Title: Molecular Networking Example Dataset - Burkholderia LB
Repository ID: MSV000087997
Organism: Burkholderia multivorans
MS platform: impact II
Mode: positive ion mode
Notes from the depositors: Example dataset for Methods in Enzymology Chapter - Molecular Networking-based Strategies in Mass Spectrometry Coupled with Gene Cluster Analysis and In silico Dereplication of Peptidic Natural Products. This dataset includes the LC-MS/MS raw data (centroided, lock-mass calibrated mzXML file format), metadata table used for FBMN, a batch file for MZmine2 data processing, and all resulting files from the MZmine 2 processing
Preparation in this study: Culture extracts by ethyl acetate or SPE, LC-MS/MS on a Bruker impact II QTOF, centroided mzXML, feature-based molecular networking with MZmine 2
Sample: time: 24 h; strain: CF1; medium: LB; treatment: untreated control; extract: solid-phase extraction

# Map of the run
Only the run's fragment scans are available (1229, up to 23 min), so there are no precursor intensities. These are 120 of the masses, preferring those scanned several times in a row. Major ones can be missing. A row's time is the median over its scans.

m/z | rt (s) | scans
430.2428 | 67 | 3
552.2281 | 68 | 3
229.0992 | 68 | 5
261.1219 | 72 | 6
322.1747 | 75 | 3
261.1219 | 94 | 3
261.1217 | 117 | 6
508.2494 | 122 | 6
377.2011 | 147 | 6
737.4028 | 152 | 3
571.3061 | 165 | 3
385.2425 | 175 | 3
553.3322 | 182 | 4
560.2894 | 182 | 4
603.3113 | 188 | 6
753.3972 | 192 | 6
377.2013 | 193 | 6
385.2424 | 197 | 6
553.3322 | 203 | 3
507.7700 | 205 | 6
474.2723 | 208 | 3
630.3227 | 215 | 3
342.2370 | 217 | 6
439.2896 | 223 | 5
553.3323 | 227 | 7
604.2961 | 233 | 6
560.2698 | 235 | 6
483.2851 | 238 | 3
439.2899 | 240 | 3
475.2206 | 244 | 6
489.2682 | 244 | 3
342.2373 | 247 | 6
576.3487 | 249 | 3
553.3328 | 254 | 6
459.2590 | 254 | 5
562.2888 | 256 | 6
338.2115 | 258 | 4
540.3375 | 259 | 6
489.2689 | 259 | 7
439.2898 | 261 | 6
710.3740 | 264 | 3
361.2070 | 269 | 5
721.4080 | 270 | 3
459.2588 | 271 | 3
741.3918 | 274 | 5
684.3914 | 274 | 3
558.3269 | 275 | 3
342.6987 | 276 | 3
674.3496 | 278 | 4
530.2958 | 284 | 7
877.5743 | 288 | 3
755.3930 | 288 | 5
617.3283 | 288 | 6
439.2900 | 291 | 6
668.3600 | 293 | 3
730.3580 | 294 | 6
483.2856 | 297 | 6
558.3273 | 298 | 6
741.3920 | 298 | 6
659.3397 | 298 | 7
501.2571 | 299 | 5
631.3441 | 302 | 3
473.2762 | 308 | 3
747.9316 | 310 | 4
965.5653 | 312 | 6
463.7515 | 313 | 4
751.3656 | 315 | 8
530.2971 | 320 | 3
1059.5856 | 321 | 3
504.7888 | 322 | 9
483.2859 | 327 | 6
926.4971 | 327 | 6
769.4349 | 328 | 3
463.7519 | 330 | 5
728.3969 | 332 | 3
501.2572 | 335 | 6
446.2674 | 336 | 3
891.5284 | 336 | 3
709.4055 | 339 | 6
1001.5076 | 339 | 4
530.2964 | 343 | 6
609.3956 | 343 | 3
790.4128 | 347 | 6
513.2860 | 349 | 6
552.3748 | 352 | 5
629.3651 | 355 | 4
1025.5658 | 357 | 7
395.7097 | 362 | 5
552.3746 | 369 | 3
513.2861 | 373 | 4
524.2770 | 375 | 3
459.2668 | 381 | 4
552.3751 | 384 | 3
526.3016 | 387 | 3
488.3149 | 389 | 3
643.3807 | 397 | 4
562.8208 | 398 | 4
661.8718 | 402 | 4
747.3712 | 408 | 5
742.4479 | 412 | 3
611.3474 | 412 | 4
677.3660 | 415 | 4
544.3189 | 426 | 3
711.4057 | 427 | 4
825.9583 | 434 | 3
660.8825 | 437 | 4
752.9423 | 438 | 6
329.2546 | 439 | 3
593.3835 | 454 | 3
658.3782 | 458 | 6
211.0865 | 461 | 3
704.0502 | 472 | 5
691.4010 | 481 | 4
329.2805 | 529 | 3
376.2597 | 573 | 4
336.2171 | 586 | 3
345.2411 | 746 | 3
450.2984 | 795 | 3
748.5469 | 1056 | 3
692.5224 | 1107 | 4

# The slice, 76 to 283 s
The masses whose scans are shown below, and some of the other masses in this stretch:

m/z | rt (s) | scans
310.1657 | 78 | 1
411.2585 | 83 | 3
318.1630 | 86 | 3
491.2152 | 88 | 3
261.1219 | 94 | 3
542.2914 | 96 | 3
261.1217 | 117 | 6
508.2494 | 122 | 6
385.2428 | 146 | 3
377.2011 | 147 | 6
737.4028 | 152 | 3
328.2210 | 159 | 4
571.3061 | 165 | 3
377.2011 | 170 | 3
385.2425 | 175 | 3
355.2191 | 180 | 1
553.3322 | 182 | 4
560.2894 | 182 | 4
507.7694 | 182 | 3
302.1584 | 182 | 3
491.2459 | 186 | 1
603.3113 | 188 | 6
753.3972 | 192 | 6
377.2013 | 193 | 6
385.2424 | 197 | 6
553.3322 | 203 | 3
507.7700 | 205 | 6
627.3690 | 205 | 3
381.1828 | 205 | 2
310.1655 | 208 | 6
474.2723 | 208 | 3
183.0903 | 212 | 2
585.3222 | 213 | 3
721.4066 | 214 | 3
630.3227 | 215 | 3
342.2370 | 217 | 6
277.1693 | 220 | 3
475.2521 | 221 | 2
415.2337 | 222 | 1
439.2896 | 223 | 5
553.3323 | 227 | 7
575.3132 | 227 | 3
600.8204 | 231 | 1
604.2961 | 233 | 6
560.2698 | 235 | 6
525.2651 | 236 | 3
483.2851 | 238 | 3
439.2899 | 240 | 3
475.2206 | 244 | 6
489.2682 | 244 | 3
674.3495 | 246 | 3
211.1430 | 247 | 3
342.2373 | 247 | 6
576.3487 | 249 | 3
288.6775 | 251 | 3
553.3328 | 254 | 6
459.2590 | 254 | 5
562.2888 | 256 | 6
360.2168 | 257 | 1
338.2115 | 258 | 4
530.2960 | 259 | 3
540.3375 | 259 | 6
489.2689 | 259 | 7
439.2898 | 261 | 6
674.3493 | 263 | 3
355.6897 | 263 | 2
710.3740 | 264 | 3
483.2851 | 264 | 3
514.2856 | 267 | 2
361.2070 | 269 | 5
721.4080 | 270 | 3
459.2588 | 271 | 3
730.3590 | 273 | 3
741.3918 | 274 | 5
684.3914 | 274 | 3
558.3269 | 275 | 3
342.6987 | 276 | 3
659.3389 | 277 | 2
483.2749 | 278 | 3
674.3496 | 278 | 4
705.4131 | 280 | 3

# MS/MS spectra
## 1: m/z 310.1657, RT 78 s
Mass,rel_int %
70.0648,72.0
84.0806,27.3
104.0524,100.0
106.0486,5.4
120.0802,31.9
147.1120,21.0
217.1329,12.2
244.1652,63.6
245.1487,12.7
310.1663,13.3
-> By mass alone: 106.0486 C3H8NO3+, 84.0806 C5H10N+, 70.0648 C4H8N+.

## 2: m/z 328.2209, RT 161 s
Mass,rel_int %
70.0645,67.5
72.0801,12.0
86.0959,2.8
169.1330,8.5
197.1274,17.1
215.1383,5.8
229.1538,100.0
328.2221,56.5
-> Tentatively Diprotin B, CC(C)CC(NC(=O)C1CCCN1C(=O)C(N)C(C)C)C(=O)O or a related isomer (C16H29N3O4, [M+H]+). Likely class: Carboxylic acids and derivatives.
Possible structures for C16H29N3O4 [M+H]+ (probability):
- 0.30 Diprotin B, CC(C)CC(NC(=O)C1CCCN1C(=O)C(N)C(C)C)C(=O)O
- 0.11 CCC(C)C(NC(=O)C1CCCN1C(=O)C(N)C(C)C)C(=O)O
- 0.59 something else
Peaks:
- 70.0645 C4H8N+
- 72.0801 C4H10N+
- 169.1330 C9H17N2O+ loss of C7H13NO3
- 197.1274 C10H17N2O2+ loss of C6H13NO2
- 215.1383 C10H19N2O3+ loss of C6H11NO
- 229.1538 C11H21N2O3+ loss of C5H9NO
- 328.2221 precursor

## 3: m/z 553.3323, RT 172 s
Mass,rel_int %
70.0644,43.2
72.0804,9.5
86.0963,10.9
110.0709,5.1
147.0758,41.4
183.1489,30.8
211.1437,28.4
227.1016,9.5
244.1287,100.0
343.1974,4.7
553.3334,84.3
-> Tentatively CC(C)CC(N)C(=O)N1CCCC1C(=O)NC(C(=O)N1CCCC1C(=O)NC(CCC(N)=O)C(=O)O)C(C)C or a related isomer (C26H44N6O7, [M+H]+).
Peaks:
- 70.0644 C4H8N+
- 72.0804 C4H10N+
- 86.0963 C5H12N+
- 110.0709 C5H8N3+
- 147.0758 C5H11N2O3+
- 211.1437 C11H19N2O2+
- 244.1287 C10H18N3O4+
- 553.3334 precursor

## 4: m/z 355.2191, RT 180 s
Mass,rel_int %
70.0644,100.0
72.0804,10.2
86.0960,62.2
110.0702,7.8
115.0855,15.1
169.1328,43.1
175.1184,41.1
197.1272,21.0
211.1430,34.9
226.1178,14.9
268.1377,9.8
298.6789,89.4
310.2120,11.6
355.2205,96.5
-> By mass alone: 115.0855 C5H11N2O+, 86.0960 C5H12N+, 72.0804 C4H10N+, 70.0644 C4H8N+.

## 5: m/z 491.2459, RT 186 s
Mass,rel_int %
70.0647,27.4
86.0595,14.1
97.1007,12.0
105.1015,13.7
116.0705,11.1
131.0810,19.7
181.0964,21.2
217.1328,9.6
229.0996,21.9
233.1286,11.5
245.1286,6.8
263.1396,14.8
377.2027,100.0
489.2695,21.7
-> By mass alone: 116.0705 C5H10NO2+, 105.1015 C4H13N2O+, 97.1007 C7H13+, 86.0595 C4H8NO+, 70.0647 C4H8N+.

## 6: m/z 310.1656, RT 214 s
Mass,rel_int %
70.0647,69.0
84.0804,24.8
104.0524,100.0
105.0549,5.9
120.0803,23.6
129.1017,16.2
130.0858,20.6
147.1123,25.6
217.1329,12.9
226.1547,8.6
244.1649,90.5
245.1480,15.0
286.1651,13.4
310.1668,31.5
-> By mass alone: 84.0804 C5H10N+, 70.0647 C4H8N+.

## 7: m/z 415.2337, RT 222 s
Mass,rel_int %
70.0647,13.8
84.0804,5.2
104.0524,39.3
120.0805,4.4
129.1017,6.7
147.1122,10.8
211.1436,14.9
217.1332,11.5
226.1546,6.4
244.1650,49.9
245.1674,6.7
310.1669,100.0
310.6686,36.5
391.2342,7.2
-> By mass alone: 84.0804 C5H10N+, 70.0647 C4H8N+.

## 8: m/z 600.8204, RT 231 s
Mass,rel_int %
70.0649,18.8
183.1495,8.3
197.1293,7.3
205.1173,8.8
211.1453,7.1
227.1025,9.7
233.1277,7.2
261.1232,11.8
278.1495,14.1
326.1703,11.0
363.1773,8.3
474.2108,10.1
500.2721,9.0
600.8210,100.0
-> By mass alone: 70.0649 C4H8N+.

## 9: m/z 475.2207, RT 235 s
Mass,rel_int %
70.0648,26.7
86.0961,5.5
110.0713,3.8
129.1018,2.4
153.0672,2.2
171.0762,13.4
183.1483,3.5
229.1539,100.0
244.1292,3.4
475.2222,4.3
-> Ion formula C20H35N4O7S+; adduct and structure open.
Peaks:
- 70.0648 C4H8N+
- 86.0961 C5H12N+
- 171.0762 C7H11N2O3+
- 229.1539 C11H21N2O3+
- 475.2222 precursor

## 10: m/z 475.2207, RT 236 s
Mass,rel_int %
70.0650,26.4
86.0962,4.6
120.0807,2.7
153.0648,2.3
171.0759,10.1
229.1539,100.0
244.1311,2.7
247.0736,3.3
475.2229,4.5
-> Ion formula C20H35N4O7S+; adduct and structure open.
Peaks:
- 70.0650 C4H8N+
- 86.0962 C5H12N+
- 171.0759 C7H11N2O3+
- 229.1539 C11H21N2O3+
- 475.2229 precursor

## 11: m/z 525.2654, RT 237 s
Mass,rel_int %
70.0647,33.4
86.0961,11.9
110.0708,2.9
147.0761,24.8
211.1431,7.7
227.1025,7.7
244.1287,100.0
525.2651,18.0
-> Ion formula C23H37N6O8+; adduct and structure open. Likely class: Polypeptides.
Peaks:
- 70.0647 C4H8N+
- 86.0961 C5H12N+
- 147.0761 C5H11N2O3+
- 211.1431 C11H19N2O2+
- 244.1287 C10H18N3O4+
- 525.2651 precursor

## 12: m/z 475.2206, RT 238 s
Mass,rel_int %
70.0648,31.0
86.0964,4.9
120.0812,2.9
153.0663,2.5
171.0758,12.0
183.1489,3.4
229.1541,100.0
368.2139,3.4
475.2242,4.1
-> Likely formula C20H34N4O7S ([M+H]+, ion C20H35N4O7S+).
Possible structures for C20H34N4O7S [M+H]+ (probability):
- 0.08 CCC(C)C(NC(=O)C1CCCN1C(=O)C(CCSC)NC(=O)C(N)CC(=O)O)C(=O)O (in silico)
- 0.04 CSCCC(NC(=O)C(N)CC(=O)O)C(=O)N1CCCC1C(=O)NC(CC(C)C)C(=O)O (in silico)
- 0.88 something else
Peaks:
- 70.0648 C4H8N+
- 86.0964 C5H12N+
- 171.0758 C7H11N2O3+
- 229.1541 C11H21N2O3+
- 475.2242 precursor

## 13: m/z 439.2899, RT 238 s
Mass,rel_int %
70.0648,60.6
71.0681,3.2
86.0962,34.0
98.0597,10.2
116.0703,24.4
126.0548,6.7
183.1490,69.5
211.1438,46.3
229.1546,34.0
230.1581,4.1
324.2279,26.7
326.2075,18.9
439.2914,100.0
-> Likely formula C22H38N4O5 ([M+H]+, ion C22H39N4O5+). Likely class: Polypeptides.
Possible structures for C22H38N4O5 [M+H]+ (probability):
- 0.04 CC(C)CC(N)C(=O)N1CCCC1C(=O)N1CCCC1C(=O)NC(CC(C)C)C(=O)O
- 0.04 CCC(C)C(NC(=O)C1CCCN1C(=O)C1CCCN1C(=O)C(N)CC(C)C)C(=O)O (in silico)
- 0.03 CCC(C)C(N)C(=O)N1CCCC1C(=O)N1CCCC1C(=O)NC(C(=O)O)C(C)CC (in silico)
- 0.03 CCC(C)C(N)C(=O)N1CCCC1C(=O)N1CCCC1C(=O)NC(CC(C)C)C(=O)O (in silico)
- 0.86 something else
Peaks:
- 70.0648 C4H8N+
- 86.0962 C5H12N+
- 98.0597 C5H8NO+
- 116.0703 C5H10NO2+
- 126.0548 C6H8NO2+
- 211.1438 C11H19N2O2+
- 229.1546 C11H21N2O3+
- 324.2279 C17H30N3O3+ loss of C5H9NO2
- 439.2914 precursor

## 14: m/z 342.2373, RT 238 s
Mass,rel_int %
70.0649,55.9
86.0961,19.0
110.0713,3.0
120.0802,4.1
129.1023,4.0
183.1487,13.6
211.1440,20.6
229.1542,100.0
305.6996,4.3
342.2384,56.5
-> Likely formula C17H31N3O4 ([M+H]+, ion C17H32N3O4+).
Possible structures for C17H31N3O4 [M+H]+ (probability):
- 0.19 diprotin A, CCC(C)C(N)C(=O)N1CCCC1C(=O)NC(C(=O)O)C(C)CC
- 0.05 Leu-Pro-Ile, CCC(C)C(NC(=O)C1CCCN1C(=O)C(N)CC(C)C)C(=O)O
- 0.04 Ile-Pro-Leu, CCC(C)C(N)C(=O)N1CCCC1C(=O)NC(CC(C)C)C(=O)O
- 0.72 something else
Peaks:
- 70.0649 C4H8N+
- 86.0961 C5H12N+
- 120.0802 C8H10N+
- 211.1440 C11H19N2O2+ loss of C6H13NO2
- 229.1542 C11H21N2O3+ loss of C6H11NO
- 342.2384 precursor

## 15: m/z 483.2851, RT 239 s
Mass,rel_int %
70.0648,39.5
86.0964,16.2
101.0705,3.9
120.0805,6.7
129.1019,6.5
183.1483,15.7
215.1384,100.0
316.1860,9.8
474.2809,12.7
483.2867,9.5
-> By mass alone: 86.0964 C5H12N+, 70.0648 C4H8N+.

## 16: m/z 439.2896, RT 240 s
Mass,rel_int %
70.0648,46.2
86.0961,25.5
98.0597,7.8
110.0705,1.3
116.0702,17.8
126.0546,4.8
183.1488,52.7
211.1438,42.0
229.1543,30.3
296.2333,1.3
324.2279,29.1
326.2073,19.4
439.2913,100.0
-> Likely formula C22H38N4O5 ([M+H]+, ion C22H39N4O5+).
Possible structures for C22H38N4O5 [M+H]+ (probability):
- 0.04 CC(C)CC(N)C(=O)N1CCCC1C(=O)N1CCCC1C(=O)NC(CC(C)C)C(=O)O
- 0.04 CCC(C)C(NC(=O)C1CCCN1C(=O)C1CCCN1C(=O)C(N)CC(C)C)C(=O)O (in silico)
- 0.03 CCC(C)C(N)C(=O)N1CCCC1C(=O)N1CCCC1C(=O)NC(C(=O)O)C(C)CC (in silico)
- 0.03 CCC(C)C(N)C(=O)N1CCCC1C(=O)N1CCCC1C(=O)NC(CC(C)C)C(=O)O (in silico)
- 0.86 something else
Peaks:
- 70.0648 C4H8N+
- 86.0961 C5H12N+
- 98.0597 C5H8NO+
- 116.0702 C5H10NO2+
- 126.0546 C6H8NO2+
- 211.1438 C11H19N2O2+
- 229.1543 C11H21N2O3+
- 324.2279 C17H30N3O3+ loss of C5H9NO2
- 439.2913 precursor

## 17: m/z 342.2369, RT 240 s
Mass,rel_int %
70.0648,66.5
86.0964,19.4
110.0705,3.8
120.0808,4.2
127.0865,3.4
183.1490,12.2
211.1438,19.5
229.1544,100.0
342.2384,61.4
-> diprotin A, C17H31N3O4, [M+H]+, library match (level 2). SMILES CCC(C)C(N)C(=O)N1CCCC1C(=O)NC(C(=O)O)C(C)CC A positional isomer or stereoisomer could give the same spectrum.
Peaks:
- 70.0648 C4H8N+
- 86.0964 C5H12N+
- 211.1438 C11H19N2O2+ loss of C6H13NO2
- 229.1544 C11H21N2O3+ loss of C6H11NO
- 342.2384 precursor

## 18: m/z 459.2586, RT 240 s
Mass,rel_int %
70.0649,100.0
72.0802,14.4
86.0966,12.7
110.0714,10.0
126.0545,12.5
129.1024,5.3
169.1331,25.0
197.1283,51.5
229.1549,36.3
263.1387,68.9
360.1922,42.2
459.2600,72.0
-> Likely formula C24H34N4O5 ([M+H]+, ion C24H35N4O5+). Likely class: Polypeptides.
Possible structures for C24H34N4O5 [M+H]+ (probability):
- 0.22 CC(C)C(N)C(=O)N1CCCC1C(=O)N1CCCC1C(=O)NC(Cc1ccccc1)C(=O)O (in silico)
- 0.78 something else
Peaks:
- 70.0649 C4H8N+
- 72.0802 C4H10N+
- 86.0966 C5H12N+
- 110.0714 C5H8N3+
- 126.0545 C6H8NO2+
- 129.1024 C6H13N2O+
- 169.1331 C9H17N2O+
- 197.1283 C10H17N2O2+
- 229.1549 C11H21N2O3+
- 263.1387 C14H19N2O3+ loss of C10H16N2O2
- 360.1922 C19H26N3O4+ loss of C5H9NO
- 459.2600 precursor

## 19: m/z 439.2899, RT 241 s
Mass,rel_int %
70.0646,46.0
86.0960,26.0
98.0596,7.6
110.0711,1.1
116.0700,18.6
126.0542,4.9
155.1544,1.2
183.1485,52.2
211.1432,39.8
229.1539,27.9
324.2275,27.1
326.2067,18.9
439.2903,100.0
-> Likely formula C22H38N4O5 ([M+H]+, ion C22H39N4O5+). Likely class: Polypeptides.
Possible structures for C22H38N4O5 [M+H]+ (probability):
- 0.04 CC(C)CC(N)C(=O)N1CCCC1C(=O)N1CCCC1C(=O)NC(CC(C)C)C(=O)O
- 0.04 CCC(C)C(NC(=O)C1CCCN1C(=O)C1CCCN1C(=O)C(N)CC(C)C)C(=O)O (in silico)
- 0.03 CCC(C)C(N)C(=O)N1CCCC1C(=O)N1CCCC1C(=O)NC(C(=O)O)C(C)CC (in silico)
- 0.03 CCC(C)C(N)C(=O)N1CCCC1C(=O)N1CCCC1C(=O)NC(CC(C)C)C(=O)O (in silico)
- 0.86 something else
Peaks:
- 70.0646 C4H8N+
- 86.0960 C5H12N+
- 98.0596 C5H8NO+
- 116.0700 C5H10NO2+
- 126.0542 C6H8NO2+
- 211.1432 C11H19N2O2+
- 229.1539 C11H21N2O3+
- 324.2275 C17H30N3O3+ loss of C5H9NO2
- 326.2067 C16H28N3O4+ loss of C6H11NO
- 439.2903 precursor

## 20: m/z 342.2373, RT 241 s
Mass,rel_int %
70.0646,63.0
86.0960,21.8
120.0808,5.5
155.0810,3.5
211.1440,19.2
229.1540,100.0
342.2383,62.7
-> [M+H]+ of C17H31N3O4: diprotin A, CCC(C)C(N)C(=O)N1CCCC1C(=O)NC(C(=O)O)C(C)CC, or an isomer much like it. Likely class: Carboxylic acids and derivatives.
Possible structures for C17H31N3O4 [M+H]+ (probability):
- 0.15 diprotin A, CCC(C)C(N)C(=O)N1CCCC1C(=O)NC(C(=O)O)C(C)CC
- 0.04 Leu-Pro-Ile, CCC(C)C(NC(=O)C1CCCN1C(=O)C(N)CC(C)C)C(=O)O
- 0.04 Ile-Pro-Leu, CCC(C)C(N)C(=O)N1CCCC1C(=O)NC(CC(C)C)C(=O)O
- 0.77 something else
Peaks:
- 70.0646 C4H8N+
- 86.0960 C5H12N+
- 120.0808 C8H10N+
- 211.1440 C11H19N2O2+ loss of C6H13NO2
- 229.1540 C11H21N2O3+ loss of C6H11NO
- 342.2383 precursor

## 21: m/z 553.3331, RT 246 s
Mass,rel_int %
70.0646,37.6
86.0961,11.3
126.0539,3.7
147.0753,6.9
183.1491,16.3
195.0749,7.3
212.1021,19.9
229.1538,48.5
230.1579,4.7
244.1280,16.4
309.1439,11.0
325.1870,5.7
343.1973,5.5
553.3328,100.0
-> Likely formula C26H44N6O7 ([M+H]+, ion C26H45N6O7+). Likely class: Polypeptides.
Peaks:
- 70.0646 C4H8N+
- 86.0961 C5H12N+
- 126.0539 C6H8NO2+
- 147.0753 C5H11N2O3+
- 195.0749 C9H11N2O3+
- 212.1021 C9H14N3O3+
- 229.1538 C11H21N2O3+
- 244.1280 C10H18N3O4+
- 309.1439 C15H21N2O5+
- 325.1870 C15H25N4O4+
- 553.3328 precursor

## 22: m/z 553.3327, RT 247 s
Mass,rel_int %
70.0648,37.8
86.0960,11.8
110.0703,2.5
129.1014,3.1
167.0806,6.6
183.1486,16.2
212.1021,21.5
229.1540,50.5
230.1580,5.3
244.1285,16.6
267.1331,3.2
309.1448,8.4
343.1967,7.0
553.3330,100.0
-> Likely formula C26H44N6O7 ([M+H]+, ion C26H45N6O7+). Likely class: Polypeptides.
Peaks:
- 70.0648 C4H8N+
- 86.0960 C5H12N+
- 110.0703 C5H8N3+
- 129.1014 C6H13N2O+
- 167.0806 C8H11N2O2+
- 212.1021 C9H14N3O3+
- 229.1540 C11H21N2O3+
- 244.1285 C10H18N3O4+
- 309.1448 C15H21N2O5+
- 553.3330 precursor

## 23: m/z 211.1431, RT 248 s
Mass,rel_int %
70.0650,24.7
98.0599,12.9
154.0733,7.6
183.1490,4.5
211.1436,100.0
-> Ion formula C11H19N2O2+; adduct and structure open. Likely class: Carboxylic acids and derivatives. May be an in-source fragment.
Peaks:
- 70.0650 C4H8N+ loss of C7H11NO2
- 98.0599 C5H8NO+ loss of C6H11NO
- 211.1436 precursor

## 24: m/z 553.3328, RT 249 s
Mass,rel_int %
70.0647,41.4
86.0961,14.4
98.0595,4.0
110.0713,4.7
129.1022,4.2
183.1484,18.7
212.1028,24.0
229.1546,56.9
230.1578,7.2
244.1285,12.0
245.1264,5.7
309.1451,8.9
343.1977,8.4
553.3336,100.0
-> Likely formula C26H44N6O7 ([M+H]+, ion C26H45N6O7+). Likely class: Polypeptides.
Peaks:
- 70.0647 C4H8N+
- 86.0961 C5H12N+
- 98.0595 C5H8NO+
- 110.0713 C5H8N3+
- 129.1022 C6H13N2O+
- 212.1028 C9H14N3O3+
- 229.1546 C11H21N2O3+
- 244.1285 C10H18N3O4+
- 309.1451 C15H21N2O5+
- 553.3336 precursor

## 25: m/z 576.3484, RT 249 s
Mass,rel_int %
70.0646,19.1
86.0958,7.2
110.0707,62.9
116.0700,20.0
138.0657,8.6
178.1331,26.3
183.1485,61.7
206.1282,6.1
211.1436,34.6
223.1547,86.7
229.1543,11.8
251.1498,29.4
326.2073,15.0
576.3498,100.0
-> Likely formula C28H45N7O6 ([M+H]+, ion C28H46N7O6+). Likely class: Polypeptides.
Peaks:
- 70.0646 C4H8N+
- 86.0958 C5H12N+
- 110.0707 C5H8N3+
- 116.0700 C5H10NO2+
- 138.0657 C6H8N3O+
- 178.1331 C10H16N3+
- 206.1282 C11H16N3O+
- 211.1436 C11H19N2O2+
- 229.1543 C11H21N2O3+
- 576.3498 precursor

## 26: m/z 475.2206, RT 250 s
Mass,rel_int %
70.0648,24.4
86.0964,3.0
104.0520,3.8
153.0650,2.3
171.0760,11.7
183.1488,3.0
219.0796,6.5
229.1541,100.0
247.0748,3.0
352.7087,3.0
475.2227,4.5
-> Ion formula C20H35N4O7S+; adduct and structure open.
Peaks:
- 70.0648 C4H8N+
- 171.0760 C7H11N2O3+
- 229.1541 C11H21N2O3+
- 475.2227 precursor

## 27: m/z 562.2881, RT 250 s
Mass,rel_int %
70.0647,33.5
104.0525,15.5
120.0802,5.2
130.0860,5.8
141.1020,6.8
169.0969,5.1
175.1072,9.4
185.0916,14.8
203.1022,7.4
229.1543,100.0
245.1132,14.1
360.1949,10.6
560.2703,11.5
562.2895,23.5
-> Likely formula C24H43N5O8S ([M+H]+, ion C24H44N5O8S+).
Possible structures for C24H43N5O8S [M+H]+ (probability):
- 0.07 CSCCC(NC(=O)C(NC(=O)C(N)C(C)O)C(C)O)C(=O)N1CCCC1C(=O)NC(CC(C)C)C(=O)O (in silico)
- 0.05 CCC(C)C(NC(=O)C1CCCN1C(=O)C(CCSC)NC(=O)C(NC(=O)C(N)C(C)O)C(C)O)C(=O)O (in silico)
- 0.88 something else
Peaks:
- 70.0647 C4H8N+
- 104.0525 C4H10NS+
- 120.0802 C8H10N+
- 130.0860 C6H12NO2+
- 141.1020 C7H13N2O+
- 169.0969 C8H13N2O2+
- 175.1072 C7H15N2O3+
- 185.0916 C8H13N2O3+
- 203.1022 C8H15N2O4+
- 229.1543 C11H21N2O3+
- 562.2895 precursor

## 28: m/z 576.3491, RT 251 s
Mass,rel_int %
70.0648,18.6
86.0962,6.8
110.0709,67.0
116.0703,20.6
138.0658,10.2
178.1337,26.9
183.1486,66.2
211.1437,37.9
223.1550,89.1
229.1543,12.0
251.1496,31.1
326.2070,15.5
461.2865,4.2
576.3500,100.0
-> Likely formula C28H45N7O6 ([M+H]+, ion C28H46N7O6+). Likely class: Polypeptides.
Peaks:
- 70.0648 C4H8N+
- 86.0962 C5H12N+
- 110.0709 C5H8N3+
- 116.0703 C5H10NO2+
- 138.0658 C6H8N3O+
- 178.1337 C10H16N3+
- 211.1437 C11H19N2O2+
- 229.1543 C11H21N2O3+
- 576.3500 precursor

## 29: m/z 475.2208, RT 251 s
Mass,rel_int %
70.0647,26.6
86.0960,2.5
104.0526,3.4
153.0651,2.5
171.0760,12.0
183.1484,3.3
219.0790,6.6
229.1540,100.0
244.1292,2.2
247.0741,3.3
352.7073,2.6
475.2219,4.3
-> Ion formula C20H35N4O7S+; adduct and structure open.
Peaks:
- 70.0647 C4H8N+
- 171.0760 C7H11N2O3+
- 229.1540 C11H21N2O3+
- 475.2219 precursor

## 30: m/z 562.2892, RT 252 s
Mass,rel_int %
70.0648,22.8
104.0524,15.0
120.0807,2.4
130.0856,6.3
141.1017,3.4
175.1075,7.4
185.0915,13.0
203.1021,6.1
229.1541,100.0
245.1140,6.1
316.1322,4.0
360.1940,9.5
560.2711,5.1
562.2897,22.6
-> Likely formula C24H43N5O8S ([M+H]+, ion C24H44N5O8S+).
Possible structures for C24H43N5O8S [M+H]+ (probability):
- 0.07 CSCCC(NC(=O)C(NC(=O)C(N)C(C)O)C(C)O)C(=O)N1CCCC1C(=O)NC(CC(C)C)C(=O)O (in silico)
- 0.05 CCC(C)C(NC(=O)C1CCCN1C(=O)C(CCSC)NC(=O)C(NC(=O)C(N)C(C)O)C(C)O)C(=O)O (in silico)
- 0.88 something else
Peaks:
- 70.0648 C4H8N+
- 104.0524 C4H10NS+
- 130.0856 C6H12NO2+
- 175.1075 C7H15N2O3+
- 185.0915 C8H13N2O3+
- 203.1021 C8H15N2O4+
- 229.1541 C11H21N2O3+
- 316.1322 C13H22N3O4S+
- 562.2897 precursor

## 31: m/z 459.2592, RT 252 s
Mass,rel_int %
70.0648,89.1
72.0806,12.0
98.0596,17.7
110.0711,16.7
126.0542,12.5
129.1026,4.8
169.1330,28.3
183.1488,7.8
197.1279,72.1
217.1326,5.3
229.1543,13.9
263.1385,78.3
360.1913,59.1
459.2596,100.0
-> Likely formula C24H34N4O5 ([M+H]+, ion C24H35N4O5+). Likely class: Polypeptides.
Possible structures for C24H34N4O5 [M+H]+ (probability):
- 0.22 CC(C)C(N)C(=O)N1CCCC1C(=O)N1CCCC1C(=O)NC(Cc1ccccc1)C(=O)O (in silico)
- 0.78 something else
Peaks:
- 70.0648 C4H8N+
- 72.0806 C4H10N+
- 98.0596 C5H8NO+
- 110.0711 C5H8N3+
- 126.0542 C6H8NO2+
- 129.1026 C6H13N2O+
- 169.1330 C9H17N2O+
- 197.1279 C10H17N2O2+
- 217.1326 C13H17N2O+
- 229.1543 C11H21N2O3+
- 263.1385 C14H19N2O3+ loss of C10H16N2O2
- 360.1913 C19H26N3O4+ loss of C5H9NO
- 459.2596 precursor

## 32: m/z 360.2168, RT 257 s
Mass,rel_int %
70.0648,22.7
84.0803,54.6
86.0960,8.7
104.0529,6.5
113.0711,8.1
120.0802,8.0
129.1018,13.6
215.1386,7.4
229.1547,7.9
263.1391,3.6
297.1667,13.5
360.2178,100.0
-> By mass alone: 86.0960 C5H12N+, 84.0803 C5H10N+, 70.0648 C4H8N+.

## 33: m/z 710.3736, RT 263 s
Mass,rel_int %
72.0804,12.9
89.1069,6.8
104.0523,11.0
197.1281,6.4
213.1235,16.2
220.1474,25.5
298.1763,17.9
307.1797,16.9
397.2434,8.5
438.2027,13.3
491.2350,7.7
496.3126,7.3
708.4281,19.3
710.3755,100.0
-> Ion formula probably C29H56N7O11S+. A better scan would help confirm this.
Peaks:
- 72.0804 C4H10N+
- 89.1069 C4H13N2+
- 104.0523 C4H10NS+
- 197.1281 C10H17N2O2+
- 213.1235 C10H17N2O3+
- 220.1474 C9H22N3OS+
- 710.3755 precursor

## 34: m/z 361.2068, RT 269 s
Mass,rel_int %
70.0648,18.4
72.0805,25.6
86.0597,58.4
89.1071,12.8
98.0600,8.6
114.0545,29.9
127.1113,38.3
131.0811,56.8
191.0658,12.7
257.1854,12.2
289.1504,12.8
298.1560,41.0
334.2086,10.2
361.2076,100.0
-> Ion formula probably C15H29N4O6+. The call may need more than this one scan.
Possible structures for C15H28N4O6 [M+H]+ (probability):
- 0.10 Lys-Val-Asp, CC(C)C(NC(=O)C(N)CCCCN)C(=O)NC(CC(=O)O)C(=O)O
- 0.90 something else
Peaks:
- 70.0648 C4H8N+
- 72.0805 C4H10N+
- 86.0597 C4H8NO+
- 89.1071 C4H13N2+
- 98.0600 C5H8NO+
- 114.0545 C5H8NO2+
- 127.1113 C8H15O+
- 131.0811 C5H11N2O2+
- 191.0658 C6H11N2O5+ loss of C9H18N2O
- 257.1854 C13H25N2O3+ loss of C2H4N2O3
- 289.1504 C11H21N4O5+ loss of C4H8O
- 361.2076 precursor

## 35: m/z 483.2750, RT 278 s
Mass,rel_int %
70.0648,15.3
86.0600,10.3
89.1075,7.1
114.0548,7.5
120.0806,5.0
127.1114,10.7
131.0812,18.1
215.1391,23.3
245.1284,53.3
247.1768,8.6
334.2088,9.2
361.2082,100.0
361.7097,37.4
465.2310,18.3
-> By mass alone: 89.1075 C4H13N2+, 86.0600 C4H8NO+, 70.0648 C4H8N+.

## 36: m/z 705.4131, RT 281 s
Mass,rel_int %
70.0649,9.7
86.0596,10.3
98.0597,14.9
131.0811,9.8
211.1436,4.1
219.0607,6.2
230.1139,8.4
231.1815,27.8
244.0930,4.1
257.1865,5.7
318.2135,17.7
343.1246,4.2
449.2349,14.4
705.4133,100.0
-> By mass alone: 86.0596 C4H8NO+, 70.0649 C4H8N+.

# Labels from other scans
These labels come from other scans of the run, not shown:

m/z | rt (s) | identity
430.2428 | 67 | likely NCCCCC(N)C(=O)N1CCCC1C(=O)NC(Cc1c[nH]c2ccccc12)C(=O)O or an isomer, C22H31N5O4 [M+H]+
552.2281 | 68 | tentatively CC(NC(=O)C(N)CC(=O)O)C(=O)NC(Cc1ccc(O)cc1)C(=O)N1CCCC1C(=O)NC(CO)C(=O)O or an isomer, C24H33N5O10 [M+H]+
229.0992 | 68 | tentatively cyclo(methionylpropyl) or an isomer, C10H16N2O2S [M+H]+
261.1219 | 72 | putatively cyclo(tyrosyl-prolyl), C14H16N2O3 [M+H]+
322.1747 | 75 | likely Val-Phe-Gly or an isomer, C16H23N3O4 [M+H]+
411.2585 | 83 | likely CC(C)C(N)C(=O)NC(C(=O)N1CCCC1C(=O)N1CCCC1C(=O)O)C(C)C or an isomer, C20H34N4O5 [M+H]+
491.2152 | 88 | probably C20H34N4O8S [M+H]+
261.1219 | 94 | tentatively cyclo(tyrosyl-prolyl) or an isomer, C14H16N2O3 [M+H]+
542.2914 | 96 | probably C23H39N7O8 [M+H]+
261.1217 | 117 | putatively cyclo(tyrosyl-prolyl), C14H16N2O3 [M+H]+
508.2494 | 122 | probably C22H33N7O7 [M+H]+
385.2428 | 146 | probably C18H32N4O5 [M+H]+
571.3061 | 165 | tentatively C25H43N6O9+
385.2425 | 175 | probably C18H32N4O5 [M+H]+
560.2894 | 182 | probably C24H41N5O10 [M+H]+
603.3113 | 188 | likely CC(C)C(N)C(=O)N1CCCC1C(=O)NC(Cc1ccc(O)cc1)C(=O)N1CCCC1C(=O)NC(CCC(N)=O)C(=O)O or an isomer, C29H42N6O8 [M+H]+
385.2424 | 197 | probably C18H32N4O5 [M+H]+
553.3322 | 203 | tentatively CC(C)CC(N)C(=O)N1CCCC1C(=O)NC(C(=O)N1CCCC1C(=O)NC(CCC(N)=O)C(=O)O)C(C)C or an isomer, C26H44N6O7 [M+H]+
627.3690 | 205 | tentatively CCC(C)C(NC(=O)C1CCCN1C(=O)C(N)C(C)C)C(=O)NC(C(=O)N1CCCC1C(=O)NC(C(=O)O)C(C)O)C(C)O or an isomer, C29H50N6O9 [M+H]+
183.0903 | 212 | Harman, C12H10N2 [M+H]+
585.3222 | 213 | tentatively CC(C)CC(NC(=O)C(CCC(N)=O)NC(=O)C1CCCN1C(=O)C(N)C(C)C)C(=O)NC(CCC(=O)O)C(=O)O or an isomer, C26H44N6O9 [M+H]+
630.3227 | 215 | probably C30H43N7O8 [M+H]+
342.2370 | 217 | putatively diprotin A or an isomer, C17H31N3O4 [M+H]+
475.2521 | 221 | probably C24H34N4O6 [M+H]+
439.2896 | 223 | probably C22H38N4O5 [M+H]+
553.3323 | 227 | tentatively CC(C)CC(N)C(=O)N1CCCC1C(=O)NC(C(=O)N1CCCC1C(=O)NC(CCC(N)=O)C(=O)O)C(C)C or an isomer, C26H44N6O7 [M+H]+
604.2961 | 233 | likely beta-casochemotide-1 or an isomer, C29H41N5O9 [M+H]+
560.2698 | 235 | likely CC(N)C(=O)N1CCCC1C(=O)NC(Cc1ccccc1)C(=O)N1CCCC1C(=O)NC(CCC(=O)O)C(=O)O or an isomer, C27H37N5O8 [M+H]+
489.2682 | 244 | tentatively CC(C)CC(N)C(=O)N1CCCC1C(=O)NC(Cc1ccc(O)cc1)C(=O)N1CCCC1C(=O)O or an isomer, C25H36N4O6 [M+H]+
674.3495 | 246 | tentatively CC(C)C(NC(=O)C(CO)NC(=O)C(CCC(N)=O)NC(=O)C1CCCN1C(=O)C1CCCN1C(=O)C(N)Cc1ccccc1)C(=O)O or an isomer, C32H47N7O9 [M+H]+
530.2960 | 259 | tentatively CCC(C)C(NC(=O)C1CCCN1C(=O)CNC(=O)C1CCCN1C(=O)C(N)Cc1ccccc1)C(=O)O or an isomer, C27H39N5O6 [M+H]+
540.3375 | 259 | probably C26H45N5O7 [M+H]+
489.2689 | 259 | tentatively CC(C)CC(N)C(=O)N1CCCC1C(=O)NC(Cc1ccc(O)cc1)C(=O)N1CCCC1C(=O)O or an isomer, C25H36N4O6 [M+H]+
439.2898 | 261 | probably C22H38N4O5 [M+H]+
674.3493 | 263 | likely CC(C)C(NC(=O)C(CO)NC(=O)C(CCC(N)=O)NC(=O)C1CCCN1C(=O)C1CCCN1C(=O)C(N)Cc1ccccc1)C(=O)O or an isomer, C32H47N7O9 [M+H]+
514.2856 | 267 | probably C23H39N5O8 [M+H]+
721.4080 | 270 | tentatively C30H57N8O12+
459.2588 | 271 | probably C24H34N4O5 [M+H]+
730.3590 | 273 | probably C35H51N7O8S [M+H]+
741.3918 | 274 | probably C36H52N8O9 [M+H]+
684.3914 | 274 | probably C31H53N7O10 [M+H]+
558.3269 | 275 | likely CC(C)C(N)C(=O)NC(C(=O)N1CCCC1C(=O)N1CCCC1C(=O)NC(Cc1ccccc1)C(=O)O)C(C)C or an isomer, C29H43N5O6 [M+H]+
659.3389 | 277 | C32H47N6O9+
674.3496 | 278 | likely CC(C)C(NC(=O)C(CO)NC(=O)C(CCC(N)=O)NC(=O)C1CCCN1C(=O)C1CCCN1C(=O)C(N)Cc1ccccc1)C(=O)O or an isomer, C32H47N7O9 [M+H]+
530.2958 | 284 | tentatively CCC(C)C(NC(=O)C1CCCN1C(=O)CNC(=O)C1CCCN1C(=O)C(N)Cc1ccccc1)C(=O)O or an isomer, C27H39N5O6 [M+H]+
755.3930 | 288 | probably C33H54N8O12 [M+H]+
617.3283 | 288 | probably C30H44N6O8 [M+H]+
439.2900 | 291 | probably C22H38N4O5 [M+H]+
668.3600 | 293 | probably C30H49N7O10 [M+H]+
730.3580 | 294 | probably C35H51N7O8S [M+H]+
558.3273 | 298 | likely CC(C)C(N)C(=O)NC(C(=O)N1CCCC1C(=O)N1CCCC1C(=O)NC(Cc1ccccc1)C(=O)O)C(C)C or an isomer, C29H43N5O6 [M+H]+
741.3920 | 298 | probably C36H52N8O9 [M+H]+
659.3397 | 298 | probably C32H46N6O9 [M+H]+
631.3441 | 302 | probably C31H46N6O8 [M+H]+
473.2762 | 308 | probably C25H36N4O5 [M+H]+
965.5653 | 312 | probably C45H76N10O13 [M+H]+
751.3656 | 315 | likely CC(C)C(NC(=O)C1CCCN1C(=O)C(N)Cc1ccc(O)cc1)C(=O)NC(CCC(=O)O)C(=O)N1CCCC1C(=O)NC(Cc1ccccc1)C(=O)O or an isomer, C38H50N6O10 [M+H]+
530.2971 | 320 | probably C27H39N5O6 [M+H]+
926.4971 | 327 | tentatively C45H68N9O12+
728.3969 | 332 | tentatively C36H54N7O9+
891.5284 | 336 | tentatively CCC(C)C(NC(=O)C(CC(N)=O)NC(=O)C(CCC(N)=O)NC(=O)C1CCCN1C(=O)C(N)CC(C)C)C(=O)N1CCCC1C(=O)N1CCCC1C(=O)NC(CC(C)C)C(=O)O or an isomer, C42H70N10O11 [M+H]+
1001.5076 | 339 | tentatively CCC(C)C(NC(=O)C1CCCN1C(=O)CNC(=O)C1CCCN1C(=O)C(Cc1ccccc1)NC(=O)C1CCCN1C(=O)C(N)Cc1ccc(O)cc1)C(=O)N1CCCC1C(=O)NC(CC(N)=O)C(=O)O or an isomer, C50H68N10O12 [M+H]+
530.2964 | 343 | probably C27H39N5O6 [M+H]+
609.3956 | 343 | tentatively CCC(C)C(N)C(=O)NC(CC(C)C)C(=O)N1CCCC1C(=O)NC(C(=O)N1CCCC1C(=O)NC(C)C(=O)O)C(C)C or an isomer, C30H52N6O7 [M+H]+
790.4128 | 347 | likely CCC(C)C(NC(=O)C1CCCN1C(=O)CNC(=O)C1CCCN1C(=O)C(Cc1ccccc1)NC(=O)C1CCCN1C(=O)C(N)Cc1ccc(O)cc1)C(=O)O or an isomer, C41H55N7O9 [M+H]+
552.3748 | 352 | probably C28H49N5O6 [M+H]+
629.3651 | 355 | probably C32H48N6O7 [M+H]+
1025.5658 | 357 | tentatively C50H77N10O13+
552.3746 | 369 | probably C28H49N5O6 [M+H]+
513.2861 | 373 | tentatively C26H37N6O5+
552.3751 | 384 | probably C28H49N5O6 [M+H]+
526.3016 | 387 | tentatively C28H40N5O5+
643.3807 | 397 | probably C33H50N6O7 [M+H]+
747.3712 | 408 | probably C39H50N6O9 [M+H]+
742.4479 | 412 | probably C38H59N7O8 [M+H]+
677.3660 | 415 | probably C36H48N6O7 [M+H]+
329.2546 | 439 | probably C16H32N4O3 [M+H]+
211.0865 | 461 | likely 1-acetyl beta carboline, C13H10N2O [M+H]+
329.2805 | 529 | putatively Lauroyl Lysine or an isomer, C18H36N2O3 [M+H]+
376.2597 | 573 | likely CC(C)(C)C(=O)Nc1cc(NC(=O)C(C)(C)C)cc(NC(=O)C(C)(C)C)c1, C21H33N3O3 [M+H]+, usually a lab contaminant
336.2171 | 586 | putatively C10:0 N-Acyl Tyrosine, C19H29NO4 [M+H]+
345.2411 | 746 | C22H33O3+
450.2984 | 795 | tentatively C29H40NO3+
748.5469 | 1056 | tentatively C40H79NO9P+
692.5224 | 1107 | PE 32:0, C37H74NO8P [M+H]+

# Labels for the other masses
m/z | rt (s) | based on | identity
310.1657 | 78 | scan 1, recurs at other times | unassigned (perhaps background, or a peak's tail)
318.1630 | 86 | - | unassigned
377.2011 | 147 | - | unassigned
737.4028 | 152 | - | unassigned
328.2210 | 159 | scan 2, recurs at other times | tentatively Diprotin B or an isomer, C16H29N3O4 [M+H]+ (perhaps background, or a peak's tail)
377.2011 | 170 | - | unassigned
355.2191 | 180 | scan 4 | unassigned
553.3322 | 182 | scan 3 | tentatively CC(C)CC(N)C(=O)N1CCCC1C(=O)NC(C(=O)N1CCCC1C(=O)NC(CCC(N)=O)C(=O)O)C(C)C or an isomer, C26H44N6O7 [M+H]+
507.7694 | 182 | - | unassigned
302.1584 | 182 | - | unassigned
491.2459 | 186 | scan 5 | unassigned
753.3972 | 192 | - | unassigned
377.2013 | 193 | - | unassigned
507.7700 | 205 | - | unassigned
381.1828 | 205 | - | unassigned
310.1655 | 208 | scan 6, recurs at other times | unassigned (perhaps background, or a peak's tail)
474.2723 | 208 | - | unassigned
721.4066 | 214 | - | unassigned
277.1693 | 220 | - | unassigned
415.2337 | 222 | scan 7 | unassigned
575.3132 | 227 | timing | probably [M+Na]+ of the molecule that gives 553.3323 (C26H44N6O7)
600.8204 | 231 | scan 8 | unassigned
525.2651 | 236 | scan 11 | C23H37N6O8+
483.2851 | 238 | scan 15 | unassigned
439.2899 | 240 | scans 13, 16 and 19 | probably C22H38N4O5 [M+H]+
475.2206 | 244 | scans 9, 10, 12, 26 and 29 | probably C20H34N4O7S [M+H]+
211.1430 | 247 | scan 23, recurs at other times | C11H19N2O2+ (perhaps background, or a peak's tail)
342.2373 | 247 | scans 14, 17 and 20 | putatively diprotin A or an isomer, C17H31N3O4 [M+H]+
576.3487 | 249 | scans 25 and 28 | probably C28H45N7O6 [M+H]+
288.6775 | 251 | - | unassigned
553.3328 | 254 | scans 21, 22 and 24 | probably C26H44N6O7 [M+H]+
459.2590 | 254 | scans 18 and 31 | probably C24H34N4O5 [M+H]+
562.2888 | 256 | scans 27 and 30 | probably C24H43N5O8S [M+H]+
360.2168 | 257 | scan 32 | unassigned
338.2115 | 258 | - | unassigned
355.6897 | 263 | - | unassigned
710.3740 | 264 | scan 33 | tentatively C29H56N7O11S+
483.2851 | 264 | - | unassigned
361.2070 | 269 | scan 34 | tentatively C15H29N4O6+
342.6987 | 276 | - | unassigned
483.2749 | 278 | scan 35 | unassigned
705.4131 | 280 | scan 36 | unassigned
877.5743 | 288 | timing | probably [2M+H]+ of the molecule that gives 439.2900 (C22H38N4O5)
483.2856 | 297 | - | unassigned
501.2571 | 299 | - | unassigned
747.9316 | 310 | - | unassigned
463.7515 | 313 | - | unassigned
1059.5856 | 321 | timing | probably [2M+H]+ of the molecule that gives 530.2971 (C27H39N5O6)
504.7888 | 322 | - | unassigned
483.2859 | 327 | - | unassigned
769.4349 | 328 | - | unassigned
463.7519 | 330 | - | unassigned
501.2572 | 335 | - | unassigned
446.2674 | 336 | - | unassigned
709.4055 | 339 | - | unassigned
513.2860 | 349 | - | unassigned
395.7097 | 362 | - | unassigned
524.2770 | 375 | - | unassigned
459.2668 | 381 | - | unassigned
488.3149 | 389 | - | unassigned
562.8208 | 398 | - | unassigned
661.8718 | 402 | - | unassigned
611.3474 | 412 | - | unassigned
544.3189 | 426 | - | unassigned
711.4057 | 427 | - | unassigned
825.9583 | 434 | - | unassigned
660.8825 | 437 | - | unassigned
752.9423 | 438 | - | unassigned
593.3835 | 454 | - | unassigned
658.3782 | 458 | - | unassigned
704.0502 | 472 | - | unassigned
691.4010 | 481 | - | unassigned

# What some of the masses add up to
- At 227 s, 2 masses probably come from one molecule, tentatively CC(C)CC(N)C(=O)N1CCCC1C(=O)NC(C(=O)N1CCCC1C(=O)NC(CCC(N)=O)C(=O)O)C(C)C or an isomer (C26H44N6O7): 553.3323 [M+H]+ and 575.3132 [M+Na]+.
- At 291 s, 2 masses probably come from one molecule, C22H38N4O5: 439.2900 [M+H]+ and 877.5743 [2M+H]+.
- At 320 s, 2 masses probably come from one molecule, C27H39N5O6: 530.2971 [M+H]+ and 1059.5856 [2M+H]+.